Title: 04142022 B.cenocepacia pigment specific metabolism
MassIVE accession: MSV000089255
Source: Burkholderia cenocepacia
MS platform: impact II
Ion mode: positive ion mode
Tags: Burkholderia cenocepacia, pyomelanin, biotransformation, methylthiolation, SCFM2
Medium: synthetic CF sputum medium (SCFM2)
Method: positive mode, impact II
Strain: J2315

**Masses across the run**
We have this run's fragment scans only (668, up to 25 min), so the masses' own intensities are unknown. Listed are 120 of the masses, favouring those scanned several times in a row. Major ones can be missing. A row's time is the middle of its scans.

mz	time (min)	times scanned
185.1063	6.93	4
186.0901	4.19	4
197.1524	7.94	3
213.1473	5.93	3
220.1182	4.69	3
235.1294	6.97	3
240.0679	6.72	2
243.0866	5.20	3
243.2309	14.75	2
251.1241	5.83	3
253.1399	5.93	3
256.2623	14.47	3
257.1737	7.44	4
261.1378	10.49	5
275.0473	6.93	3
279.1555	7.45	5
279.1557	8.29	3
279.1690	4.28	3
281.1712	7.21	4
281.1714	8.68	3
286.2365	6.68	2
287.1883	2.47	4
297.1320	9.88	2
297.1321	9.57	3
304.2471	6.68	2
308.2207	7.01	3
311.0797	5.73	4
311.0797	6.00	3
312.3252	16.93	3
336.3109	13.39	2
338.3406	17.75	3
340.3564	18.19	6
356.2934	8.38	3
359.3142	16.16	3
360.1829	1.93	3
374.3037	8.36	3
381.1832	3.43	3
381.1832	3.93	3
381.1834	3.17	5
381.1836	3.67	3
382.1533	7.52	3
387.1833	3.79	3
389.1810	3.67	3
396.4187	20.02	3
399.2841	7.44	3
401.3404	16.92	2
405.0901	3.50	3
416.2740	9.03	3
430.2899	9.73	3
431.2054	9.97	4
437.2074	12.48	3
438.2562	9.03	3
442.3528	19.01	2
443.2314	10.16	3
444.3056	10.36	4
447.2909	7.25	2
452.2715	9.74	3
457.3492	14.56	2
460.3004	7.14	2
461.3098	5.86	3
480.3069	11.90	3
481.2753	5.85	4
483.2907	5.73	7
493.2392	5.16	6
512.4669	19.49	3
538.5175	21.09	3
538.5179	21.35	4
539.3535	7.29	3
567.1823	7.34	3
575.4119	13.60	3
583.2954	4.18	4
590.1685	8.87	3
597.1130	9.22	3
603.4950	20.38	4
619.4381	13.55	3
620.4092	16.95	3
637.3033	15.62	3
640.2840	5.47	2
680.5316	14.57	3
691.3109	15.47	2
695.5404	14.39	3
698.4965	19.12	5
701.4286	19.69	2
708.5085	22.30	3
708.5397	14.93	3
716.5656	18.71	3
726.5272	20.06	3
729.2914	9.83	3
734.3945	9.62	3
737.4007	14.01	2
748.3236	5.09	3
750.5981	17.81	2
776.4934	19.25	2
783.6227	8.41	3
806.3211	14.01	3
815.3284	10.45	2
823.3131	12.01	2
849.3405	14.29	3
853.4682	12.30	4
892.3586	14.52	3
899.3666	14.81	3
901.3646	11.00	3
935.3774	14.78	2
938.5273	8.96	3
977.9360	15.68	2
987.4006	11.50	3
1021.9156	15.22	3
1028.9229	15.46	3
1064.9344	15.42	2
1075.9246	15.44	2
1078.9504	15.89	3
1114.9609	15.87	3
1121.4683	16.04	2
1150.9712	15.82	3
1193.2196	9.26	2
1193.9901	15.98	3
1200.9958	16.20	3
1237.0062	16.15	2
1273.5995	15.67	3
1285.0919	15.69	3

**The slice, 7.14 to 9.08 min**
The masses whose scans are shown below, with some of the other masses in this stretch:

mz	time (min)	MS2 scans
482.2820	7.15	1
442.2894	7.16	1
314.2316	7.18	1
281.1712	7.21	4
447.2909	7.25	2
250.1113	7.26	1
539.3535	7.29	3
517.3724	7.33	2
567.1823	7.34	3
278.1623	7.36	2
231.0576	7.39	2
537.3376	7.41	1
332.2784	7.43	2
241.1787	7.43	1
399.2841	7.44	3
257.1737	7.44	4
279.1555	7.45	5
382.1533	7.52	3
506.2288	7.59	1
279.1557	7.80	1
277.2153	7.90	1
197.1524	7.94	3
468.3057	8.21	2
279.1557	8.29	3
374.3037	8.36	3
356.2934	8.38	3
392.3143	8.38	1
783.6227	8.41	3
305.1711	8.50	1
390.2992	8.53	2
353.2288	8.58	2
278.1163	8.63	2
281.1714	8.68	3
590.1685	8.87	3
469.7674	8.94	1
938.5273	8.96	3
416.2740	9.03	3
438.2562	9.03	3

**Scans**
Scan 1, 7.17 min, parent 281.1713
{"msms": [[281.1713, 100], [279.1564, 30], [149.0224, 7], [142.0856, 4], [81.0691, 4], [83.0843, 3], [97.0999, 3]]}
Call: C14H26NaO4+; most likely C14H26O4 as [M+Na]+. No structure assigned.

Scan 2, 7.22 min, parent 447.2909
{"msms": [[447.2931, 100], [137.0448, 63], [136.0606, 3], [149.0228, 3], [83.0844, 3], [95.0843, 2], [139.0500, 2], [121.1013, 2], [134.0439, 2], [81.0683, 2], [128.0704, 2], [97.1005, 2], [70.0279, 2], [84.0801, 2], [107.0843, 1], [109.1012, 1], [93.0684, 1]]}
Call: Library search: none. Formula: undetermined. Small ions: 137.0448 C5H5N4O+, 136.0606 C5H6N5+.

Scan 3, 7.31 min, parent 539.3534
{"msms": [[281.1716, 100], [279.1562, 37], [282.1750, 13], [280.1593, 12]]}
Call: Appears at about the same time as scan 1, and the two masses fit one molecule, C14H26O4, as [M+Na]+ there and [2M+Na]+ here. That would make the ion C28H52NaO8+.

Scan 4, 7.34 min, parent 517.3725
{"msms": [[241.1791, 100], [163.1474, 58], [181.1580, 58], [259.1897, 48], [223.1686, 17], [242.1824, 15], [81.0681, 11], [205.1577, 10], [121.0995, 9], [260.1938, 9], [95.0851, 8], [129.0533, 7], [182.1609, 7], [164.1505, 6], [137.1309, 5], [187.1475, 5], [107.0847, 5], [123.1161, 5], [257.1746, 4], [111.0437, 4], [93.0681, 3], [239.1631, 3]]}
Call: The ion is C28H53O8+.

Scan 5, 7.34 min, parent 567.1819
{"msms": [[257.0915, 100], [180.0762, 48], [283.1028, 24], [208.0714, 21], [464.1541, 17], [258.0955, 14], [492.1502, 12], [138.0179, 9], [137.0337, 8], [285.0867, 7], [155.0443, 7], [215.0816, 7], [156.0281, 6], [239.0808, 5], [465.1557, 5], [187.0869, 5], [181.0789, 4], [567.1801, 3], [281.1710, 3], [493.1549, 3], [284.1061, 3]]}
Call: Best ion formula, uncertain: C26H27N6O9+.

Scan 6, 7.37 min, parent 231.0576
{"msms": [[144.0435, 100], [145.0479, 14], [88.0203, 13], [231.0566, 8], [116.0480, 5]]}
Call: Tentatively 3-(4,5-dihydro-1,3-thiazole-2-carbonyl)-1H-indole, O=C(C1=NCCS1)c1c[nH]c2ccccc12 (C12H10N2OS, [M+H]+). Confidence 0.56. Likely class: Indoles and derivatives.
Annotated peaks:
88.0203 = C3H6NS+ (C9H5NO lost)
116.0480 = C8H6N+ (C4H5NOS lost)
144.0435 = C9H6NO+ (C3H5NS lost)
231.0566 = C12H11N2OS+ precursor
Structure candidates for C12H10N2OS [M+H]+, most likely first:
3-(4,5-dihydro-1,3-thiazole-2-carbonyl)-1H-indole, O=C(C1=NCCS1)c1c[nH]c2ccccc12: 56%
none of these: 44%

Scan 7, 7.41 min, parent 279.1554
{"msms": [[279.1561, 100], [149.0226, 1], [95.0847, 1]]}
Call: Best ion formula, uncertain: C14H24NaO4+. A better scan would help confirm this.

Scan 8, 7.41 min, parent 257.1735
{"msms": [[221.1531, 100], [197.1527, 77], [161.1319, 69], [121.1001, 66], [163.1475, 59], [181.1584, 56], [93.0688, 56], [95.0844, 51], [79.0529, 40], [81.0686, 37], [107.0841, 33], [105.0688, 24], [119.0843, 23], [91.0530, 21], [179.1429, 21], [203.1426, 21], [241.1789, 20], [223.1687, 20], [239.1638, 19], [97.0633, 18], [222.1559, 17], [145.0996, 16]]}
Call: C14H25O4+; most likely C14H24O4 as [M+H]+. No structure assigned. Confidence 0.77.
Annotated peaks:
79.0529 = C6H7+ (C8H18O4 lost)
81.0686 = C6H9+ (C8H16O4 lost)
91.0530 = C7H7+
93.0688 = C7H9+ (C7H16O4 lost)
95.0844 = C7H11+ (C7H14O4 lost)
97.0633 = C6H9O+ (C8H16O3 lost)
105.0688 = C8H9+
107.0841 = C8H11+ (C6H14O4 lost)
119.0843 = C9H11+
121.1001 = C9H13+ (C5H12O4 lost)
145.0996 = C11H13+
161.1319 = C12H17+
163.1475 = C12H19+ (C2H6O4 lost)
197.1527 = C12H21O2+ (C2H4O2 lost)

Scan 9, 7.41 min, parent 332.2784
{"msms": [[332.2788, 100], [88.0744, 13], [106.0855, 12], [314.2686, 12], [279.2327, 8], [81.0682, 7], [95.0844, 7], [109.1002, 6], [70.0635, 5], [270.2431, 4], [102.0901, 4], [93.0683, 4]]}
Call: Best ion formula, uncertain: C18H38NO4+. The call may need more than this one scan. Confidence 0.73.
Annotated peaks:
93.0683 = C7H9+
95.0844 = C7H11+
109.1002 = C8H13+
332.2788 = C18H38NO4+ precursor

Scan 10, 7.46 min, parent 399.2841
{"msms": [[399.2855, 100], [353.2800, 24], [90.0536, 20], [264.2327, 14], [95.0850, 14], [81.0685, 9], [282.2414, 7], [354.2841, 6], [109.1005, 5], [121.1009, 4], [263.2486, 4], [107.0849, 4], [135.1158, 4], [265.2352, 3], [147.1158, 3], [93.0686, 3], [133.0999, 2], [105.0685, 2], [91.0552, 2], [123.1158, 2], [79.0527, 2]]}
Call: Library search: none. Formula: undetermined. Small ions: 147.1158 C11H15+, 135.1158 C10H15+, 133.0999 C10H13+, 123.1158 C9H15+, 109.1005 C8H13+, 107.0849 C8H11+, 105.0685 C8H9+, 95.0850 C7H11+.

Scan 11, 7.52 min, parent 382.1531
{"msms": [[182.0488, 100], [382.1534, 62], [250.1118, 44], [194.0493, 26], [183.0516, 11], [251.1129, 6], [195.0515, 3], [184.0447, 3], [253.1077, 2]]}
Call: Likely CSc1nc(NCC=C(C)C)c2ncn(C3OC(CO)C(O)C3O)c2n1 (C16H23N5O4S, [M+H]+). Confidence 0.74. Likely class: Purine nucleosides.
Annotated peaks:
182.0488 = C6H8N5S+
194.0493 = C9H10N2OS+•
250.1118 = C13H18N2OS+•
382.1534 = C16H24N5O4S+ precursor
Structure candidates for C16H23N5O4S [M+H]+, most likely first:
CSc1nc(NCC=C(C)C)c2ncn(C3OC(CO)C(O)C3O)c2n1: 74%
none of these: 26%

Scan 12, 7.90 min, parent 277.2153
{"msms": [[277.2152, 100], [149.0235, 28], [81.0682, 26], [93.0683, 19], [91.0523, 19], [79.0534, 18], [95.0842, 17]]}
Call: The ion is C18H29O2+. A better scan would help confirm this.

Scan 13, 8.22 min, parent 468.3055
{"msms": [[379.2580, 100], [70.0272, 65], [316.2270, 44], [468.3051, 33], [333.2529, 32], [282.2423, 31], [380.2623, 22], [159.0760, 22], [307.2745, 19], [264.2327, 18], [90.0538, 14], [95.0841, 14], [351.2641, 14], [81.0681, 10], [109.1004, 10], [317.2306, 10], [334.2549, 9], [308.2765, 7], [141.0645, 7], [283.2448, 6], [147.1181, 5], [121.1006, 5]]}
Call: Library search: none. Formula: undetermined. Small ions: 141.0645 C6H9N2O2+, 109.1004 C8H13+, 90.0538 C3H8NO2+.

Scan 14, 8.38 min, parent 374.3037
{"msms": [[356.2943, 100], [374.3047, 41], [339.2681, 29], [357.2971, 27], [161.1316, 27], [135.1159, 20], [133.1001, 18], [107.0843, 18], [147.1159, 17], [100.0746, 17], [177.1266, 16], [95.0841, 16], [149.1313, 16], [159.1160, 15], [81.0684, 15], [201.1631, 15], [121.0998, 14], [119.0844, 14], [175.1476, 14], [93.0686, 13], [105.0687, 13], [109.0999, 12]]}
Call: Best ion formula, uncertain: C24H40NO2+. Confidence 0.70.
Annotated peaks:
81.0684 = C6H9+
93.0686 = C7H9+
95.0841 = C7H11+
100.0746 = C5H10NO+
105.0687 = C8H9+
107.0843 = C8H11+
109.0999 = C8H13+
119.0844 = C9H11+
121.0998 = C9H13+
133.1001 = C10H13+
135.1159 = C10H15+
147.1159 = C11H15+
149.1313 = C11H17+
159.1160 = C12H15+
161.1316 = C12H17+
175.1476 = C13H19+ (C11H21NO2 lost)
177.1266 = C12H17O+ (C12H23NO lost)
201.1631 = C15H21+ (C9H19NO2 lost)
374.3047 = C24H40NO2+ precursor
Structure candidates, most likely first:
CC(CCC(N)=O)C1CCC2C3CC=C4CC(O)CCC4(C)C3CCC12C as [M+H]+: 18%
CC(CCC(N)=O)C1CCC2C3C(O)CC4CC(O)CCC4(C)C3CCC12C as [M+H-H2O]+: 5%
CC(CCC(N)=O)C1CCC2C3CC(O)C4CC(O)CCC4(C)C3CCC12C as [M+H-H2O]+ (in silico): 4%
none of these: 73%

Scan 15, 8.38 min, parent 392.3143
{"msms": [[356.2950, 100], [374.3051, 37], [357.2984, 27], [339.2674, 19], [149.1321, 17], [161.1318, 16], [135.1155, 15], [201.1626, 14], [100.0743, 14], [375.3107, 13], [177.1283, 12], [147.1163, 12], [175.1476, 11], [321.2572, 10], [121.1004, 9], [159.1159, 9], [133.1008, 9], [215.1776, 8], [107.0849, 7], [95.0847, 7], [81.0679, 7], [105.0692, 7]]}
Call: C24H42NO3+; most likely C24H41NO3 as [M+H]+. No structure assigned.

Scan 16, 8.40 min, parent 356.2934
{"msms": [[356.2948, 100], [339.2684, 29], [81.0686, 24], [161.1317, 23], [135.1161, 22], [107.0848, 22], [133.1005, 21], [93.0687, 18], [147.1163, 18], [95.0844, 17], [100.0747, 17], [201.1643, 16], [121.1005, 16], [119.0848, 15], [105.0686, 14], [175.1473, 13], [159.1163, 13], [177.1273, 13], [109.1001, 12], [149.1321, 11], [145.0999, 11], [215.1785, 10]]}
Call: Elutes with scan 15, and the two masses fit one molecule, C24H41NO3, as [M+H]+ there and [M+H-2H2O]+ here. Without that clue: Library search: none. Formula: undetermined. Small ions: 161.1317 C12H17+, 147.1163 C11H15+, 145.0999 C11H13+, 135.1161 C10H15+, 133.1005 C10H13+, 121.1005 C9H13+, 119.0848 C9H11+, 109.1001 C8H13+, 107.0848 C8H11+, 105.0686 C8H9+, 100.0747 C5H10NO+, 95.0844 C7H11+, 93.0687 C7H9+.

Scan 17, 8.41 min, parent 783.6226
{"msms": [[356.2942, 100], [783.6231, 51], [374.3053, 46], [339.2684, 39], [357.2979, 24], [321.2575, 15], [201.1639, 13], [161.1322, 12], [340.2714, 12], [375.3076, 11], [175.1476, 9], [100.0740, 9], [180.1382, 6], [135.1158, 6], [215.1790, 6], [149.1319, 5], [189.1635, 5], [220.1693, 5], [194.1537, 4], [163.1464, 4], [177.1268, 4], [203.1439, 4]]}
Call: Elutes with scan 15, and together they fit one molecule, C24H41NO3, as [M+H]+ there and [2M+H]+ here. That would make the ion C48H83N2O6+.

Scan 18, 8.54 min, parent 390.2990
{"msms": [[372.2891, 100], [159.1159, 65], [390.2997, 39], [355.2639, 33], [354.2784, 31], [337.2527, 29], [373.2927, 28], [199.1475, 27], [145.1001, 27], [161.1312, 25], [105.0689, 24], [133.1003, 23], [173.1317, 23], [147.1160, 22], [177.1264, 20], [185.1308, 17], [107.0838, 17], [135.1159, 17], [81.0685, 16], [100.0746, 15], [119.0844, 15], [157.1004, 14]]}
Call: C24H40NO3+; most likely C24H39NO3 as [M+H]+. No structure assigned. Confidence 0.88. Likely class: Steroids and steroid derivatives.
Annotated peaks:
81.0685 = C6H9+
100.0746 = C5H10NO+
105.0689 = C8H9+
107.0838 = C8H11+
119.0844 = C9H11+
133.1003 = C10H13+
135.1159 = C10H15+
145.1001 = C11H13+
147.1160 = C11H15+
157.1004 = C12H13+
159.1159 = C12H15+
161.1312 = C12H17+
173.1317 = C13H17+
177.1264 = C12H17O+
185.1308 = C14H17+
199.1475 = C15H19+ (C9H21NO3 lost)
390.2997 = C24H40NO3+ precursor
Structure candidates for C24H39NO3 [M+H]+, most likely first:
CC(CCC(N)=O)C1CCC2C3C(=O)CC4CC(O)CCC4(C)C3CCC12C: 13%
CC(CCC(N)=O)C1CCC2C3CC(=O)C4CC(O)CCC4(C)C3CCC12C (in silico): 11%
none of these: 76%

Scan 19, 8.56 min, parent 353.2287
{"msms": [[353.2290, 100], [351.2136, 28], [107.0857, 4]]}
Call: Best ion formula, uncertain: C18H34NaO5+. A better scan would help confirm this.

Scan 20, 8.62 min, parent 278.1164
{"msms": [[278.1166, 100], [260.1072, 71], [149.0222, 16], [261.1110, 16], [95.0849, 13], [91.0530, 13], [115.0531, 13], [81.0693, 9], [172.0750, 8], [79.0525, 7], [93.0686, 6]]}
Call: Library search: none. Formula: undetermined. Small ions: 115.0531 C9H7+, 95.0849 C7H11+, 93.0686 C7H9+, 91.0530 C7H7+, 81.0693 C6H9+. Possible markers: 91.0530 (benzyl or tropylium).

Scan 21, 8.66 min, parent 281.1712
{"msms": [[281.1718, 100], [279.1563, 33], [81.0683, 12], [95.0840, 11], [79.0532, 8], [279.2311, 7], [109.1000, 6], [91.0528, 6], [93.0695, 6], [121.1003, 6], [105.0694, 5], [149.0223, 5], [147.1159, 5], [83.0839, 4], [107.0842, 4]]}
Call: C14H26NaO4+; most likely C14H26O4 as [M+Na]+. No structure assigned. Confidence 0.98.
Annotated peaks:
79.0532 = C6H7+
81.0683 = C6H9+
83.0839 = C6H11+ (C8H15NaO4 lost)
91.0528 = C7H7+
93.0695 = C7H9+
95.0840 = C7H11+ (C7H15NaO4 lost)
105.0694 = C8H9+
107.0842 = C8H11+
109.1000 = C8H13+ (C6H13NaO4 lost)
121.1003 = C9H13+
147.1159 = C11H15+
281.1718 = C14H26NaO4+ precursor
Structure candidates for C14H26O4 [M+Na]+, most likely first:
Tetradecanedioic acid, O=C(O)CCCCCCCCCCCCC(=O)O: 28%
none of these: 72%

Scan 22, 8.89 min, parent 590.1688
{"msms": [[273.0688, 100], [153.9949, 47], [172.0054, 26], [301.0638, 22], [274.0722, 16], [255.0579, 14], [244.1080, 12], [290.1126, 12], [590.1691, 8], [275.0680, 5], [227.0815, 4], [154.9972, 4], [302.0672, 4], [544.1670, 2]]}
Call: Best ion formula, uncertain: C29H28N5O7S+. Confidence 0.61.
Annotated peaks:
153.9949 = C6H4NO2S+
172.0054 = C6H6NO3S+
244.1080 = C15H16O3+•
255.0579 = C8H9N5O5+•
290.1126 = C16H18O5+•
590.1691 = C29H28N5O7S+ precursor

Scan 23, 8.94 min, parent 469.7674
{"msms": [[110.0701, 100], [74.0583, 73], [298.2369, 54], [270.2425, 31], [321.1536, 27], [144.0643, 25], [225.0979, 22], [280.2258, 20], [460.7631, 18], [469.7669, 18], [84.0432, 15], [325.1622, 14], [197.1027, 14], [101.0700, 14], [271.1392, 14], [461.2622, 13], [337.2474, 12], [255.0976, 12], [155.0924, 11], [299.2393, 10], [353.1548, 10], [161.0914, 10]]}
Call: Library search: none. Formula: undetermined. Small ions: 161.0914 C6H13N2O3+, 144.0643 C6H10NO3+, 110.0701 C5H8N3+, 101.0700 C4H9N2O+, 84.0432 C4H6NO+. Possible markers: 110.0701 (histidine immonium), 84.0432 (glutamate or glutamine fragment).

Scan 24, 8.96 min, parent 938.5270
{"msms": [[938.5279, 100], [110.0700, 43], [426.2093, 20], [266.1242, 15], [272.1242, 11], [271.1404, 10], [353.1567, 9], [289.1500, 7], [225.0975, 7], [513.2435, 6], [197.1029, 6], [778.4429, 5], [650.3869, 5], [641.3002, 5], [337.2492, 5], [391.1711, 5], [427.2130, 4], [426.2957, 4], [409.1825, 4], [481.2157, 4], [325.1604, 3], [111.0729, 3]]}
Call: C42H72N11O13+; most likely C42H71N11O13 as [M+H]+. No structure assigned. Confidence 0.82. Likely class: Polypeptides.
Annotated peaks:
110.0700 = C5H8N3+
197.1029 = C10H15NO3+•
266.1242 = C13H18N2O4+•
271.1404 = C14H17N5O+•
272.1242 = C12H14N7O+
289.1500 = C12H17N8O+
337.2492 = C24H33O+
938.5279 = C42H72N11O13+ precursor
Structure candidates for C42H71N11O13 [M+H]+, most likely first:
CCCCCCCCCCCCCC(=O)NC(CO)C(=O)NCC(=O)NC(C)C(=O)NC(CO)C(=O)NC(Cc1cnc[nH]1)C(=O)NC(CCC(N)=O)C(=O)NC(CCC(N)=O)C(=O)OC (in silico): 10%
none of these: 90%

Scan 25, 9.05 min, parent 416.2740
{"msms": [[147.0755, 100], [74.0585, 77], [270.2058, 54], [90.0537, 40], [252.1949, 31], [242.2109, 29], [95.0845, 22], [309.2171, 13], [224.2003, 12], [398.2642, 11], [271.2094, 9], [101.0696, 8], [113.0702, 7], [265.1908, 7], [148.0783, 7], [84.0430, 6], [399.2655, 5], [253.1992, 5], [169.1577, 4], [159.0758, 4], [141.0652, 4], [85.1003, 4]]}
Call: C20H38N3O6+; most likely C20H37N3O6 as [M+H]+. No structure assigned.

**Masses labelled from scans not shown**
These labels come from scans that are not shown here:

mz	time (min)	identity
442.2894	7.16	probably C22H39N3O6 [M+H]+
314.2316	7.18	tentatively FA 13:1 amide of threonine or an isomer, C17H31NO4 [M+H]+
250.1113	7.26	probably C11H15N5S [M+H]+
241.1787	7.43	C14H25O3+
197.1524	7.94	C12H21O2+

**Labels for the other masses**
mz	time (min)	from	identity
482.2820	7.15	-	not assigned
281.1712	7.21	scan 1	probably C14H26O4 [M+Na]+
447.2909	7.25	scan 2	not assigned
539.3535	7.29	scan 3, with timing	probably [2M+Na]+ of the molecule that gives 281.1712 (C14H26O4)
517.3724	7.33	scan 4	probably C28H53O8+
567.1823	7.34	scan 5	tentatively C26H27N6O9+
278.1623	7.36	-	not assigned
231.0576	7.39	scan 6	tentatively 3-(4,5-dihydro-1,3-thiazole-2-carbonyl)-1H-indole, C12H10N2OS [M+H]+
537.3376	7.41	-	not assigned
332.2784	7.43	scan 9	tentatively C18H38NO4+
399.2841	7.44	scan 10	not assigned
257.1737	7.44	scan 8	probably C14H24O4 [M+H]+
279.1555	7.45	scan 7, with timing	probably [M+Na]+ of the molecule that gives 257.1737 (C14H24O4)
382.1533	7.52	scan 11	likely CSc1nc(NCC=C(C)C)c2ncn(C3OC(CO)C(O)C3O)c2n1, C16H23N5O4S [M+H]+
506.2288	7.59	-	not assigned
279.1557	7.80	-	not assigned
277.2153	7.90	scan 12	probably C18H29O2+
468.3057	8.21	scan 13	not assigned
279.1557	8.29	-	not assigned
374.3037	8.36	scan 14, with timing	probably [M+H-H2O]+ of the molecule that gives 392.3143 (C24H41NO3)
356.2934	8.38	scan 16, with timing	probably [M+H-2H2O]+ of the molecule that gives 392.3143 (C24H41NO3)
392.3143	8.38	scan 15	probably C24H41NO3 [M+H]+
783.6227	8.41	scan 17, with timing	probably [2M+H]+ of the molecule that gives 392.3143 (C24H41NO3)
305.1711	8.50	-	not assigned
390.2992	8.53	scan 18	probably C24H39NO3 [M+H]+
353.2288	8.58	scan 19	tentatively C18H34NaO5+
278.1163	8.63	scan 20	not assigned
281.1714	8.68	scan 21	probably C14H26O4 [M+Na]+
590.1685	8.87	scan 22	tentatively C29H28N5O7S+
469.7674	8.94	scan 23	not assigned
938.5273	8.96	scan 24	probably C42H71N11O13 [M+H]+
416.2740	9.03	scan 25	probably C20H37N3O6 [M+H]+
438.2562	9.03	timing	probably [M+Na]+ of the molecule that gives 416.2740 (C20H37N3O6)

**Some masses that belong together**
- At 7.21 min, 2 masses probably come from one molecule, C14H26O4: 281.1712 [M+Na]+ and 539.3535 [2M+Na]+.
- At 7.44 min, 2 masses probably come from one molecule, C14H24O4: 257.1737 [M+H]+ and 279.1555 [M+Na]+.
- At 8.38 min, 4 masses probably come from one molecule, C24H41NO3: 392.3143 [M+H]+, 374.3037 [M+H-H2O]+, 356.2934 [M+H-2H2O]+ and 783.6227 [2M+H]+.
- At 9.03 min, 2 masses probably come from one molecule, C20H37N3O6: 416.2740 [M+H]+ and 438.2562 [M+Na]+.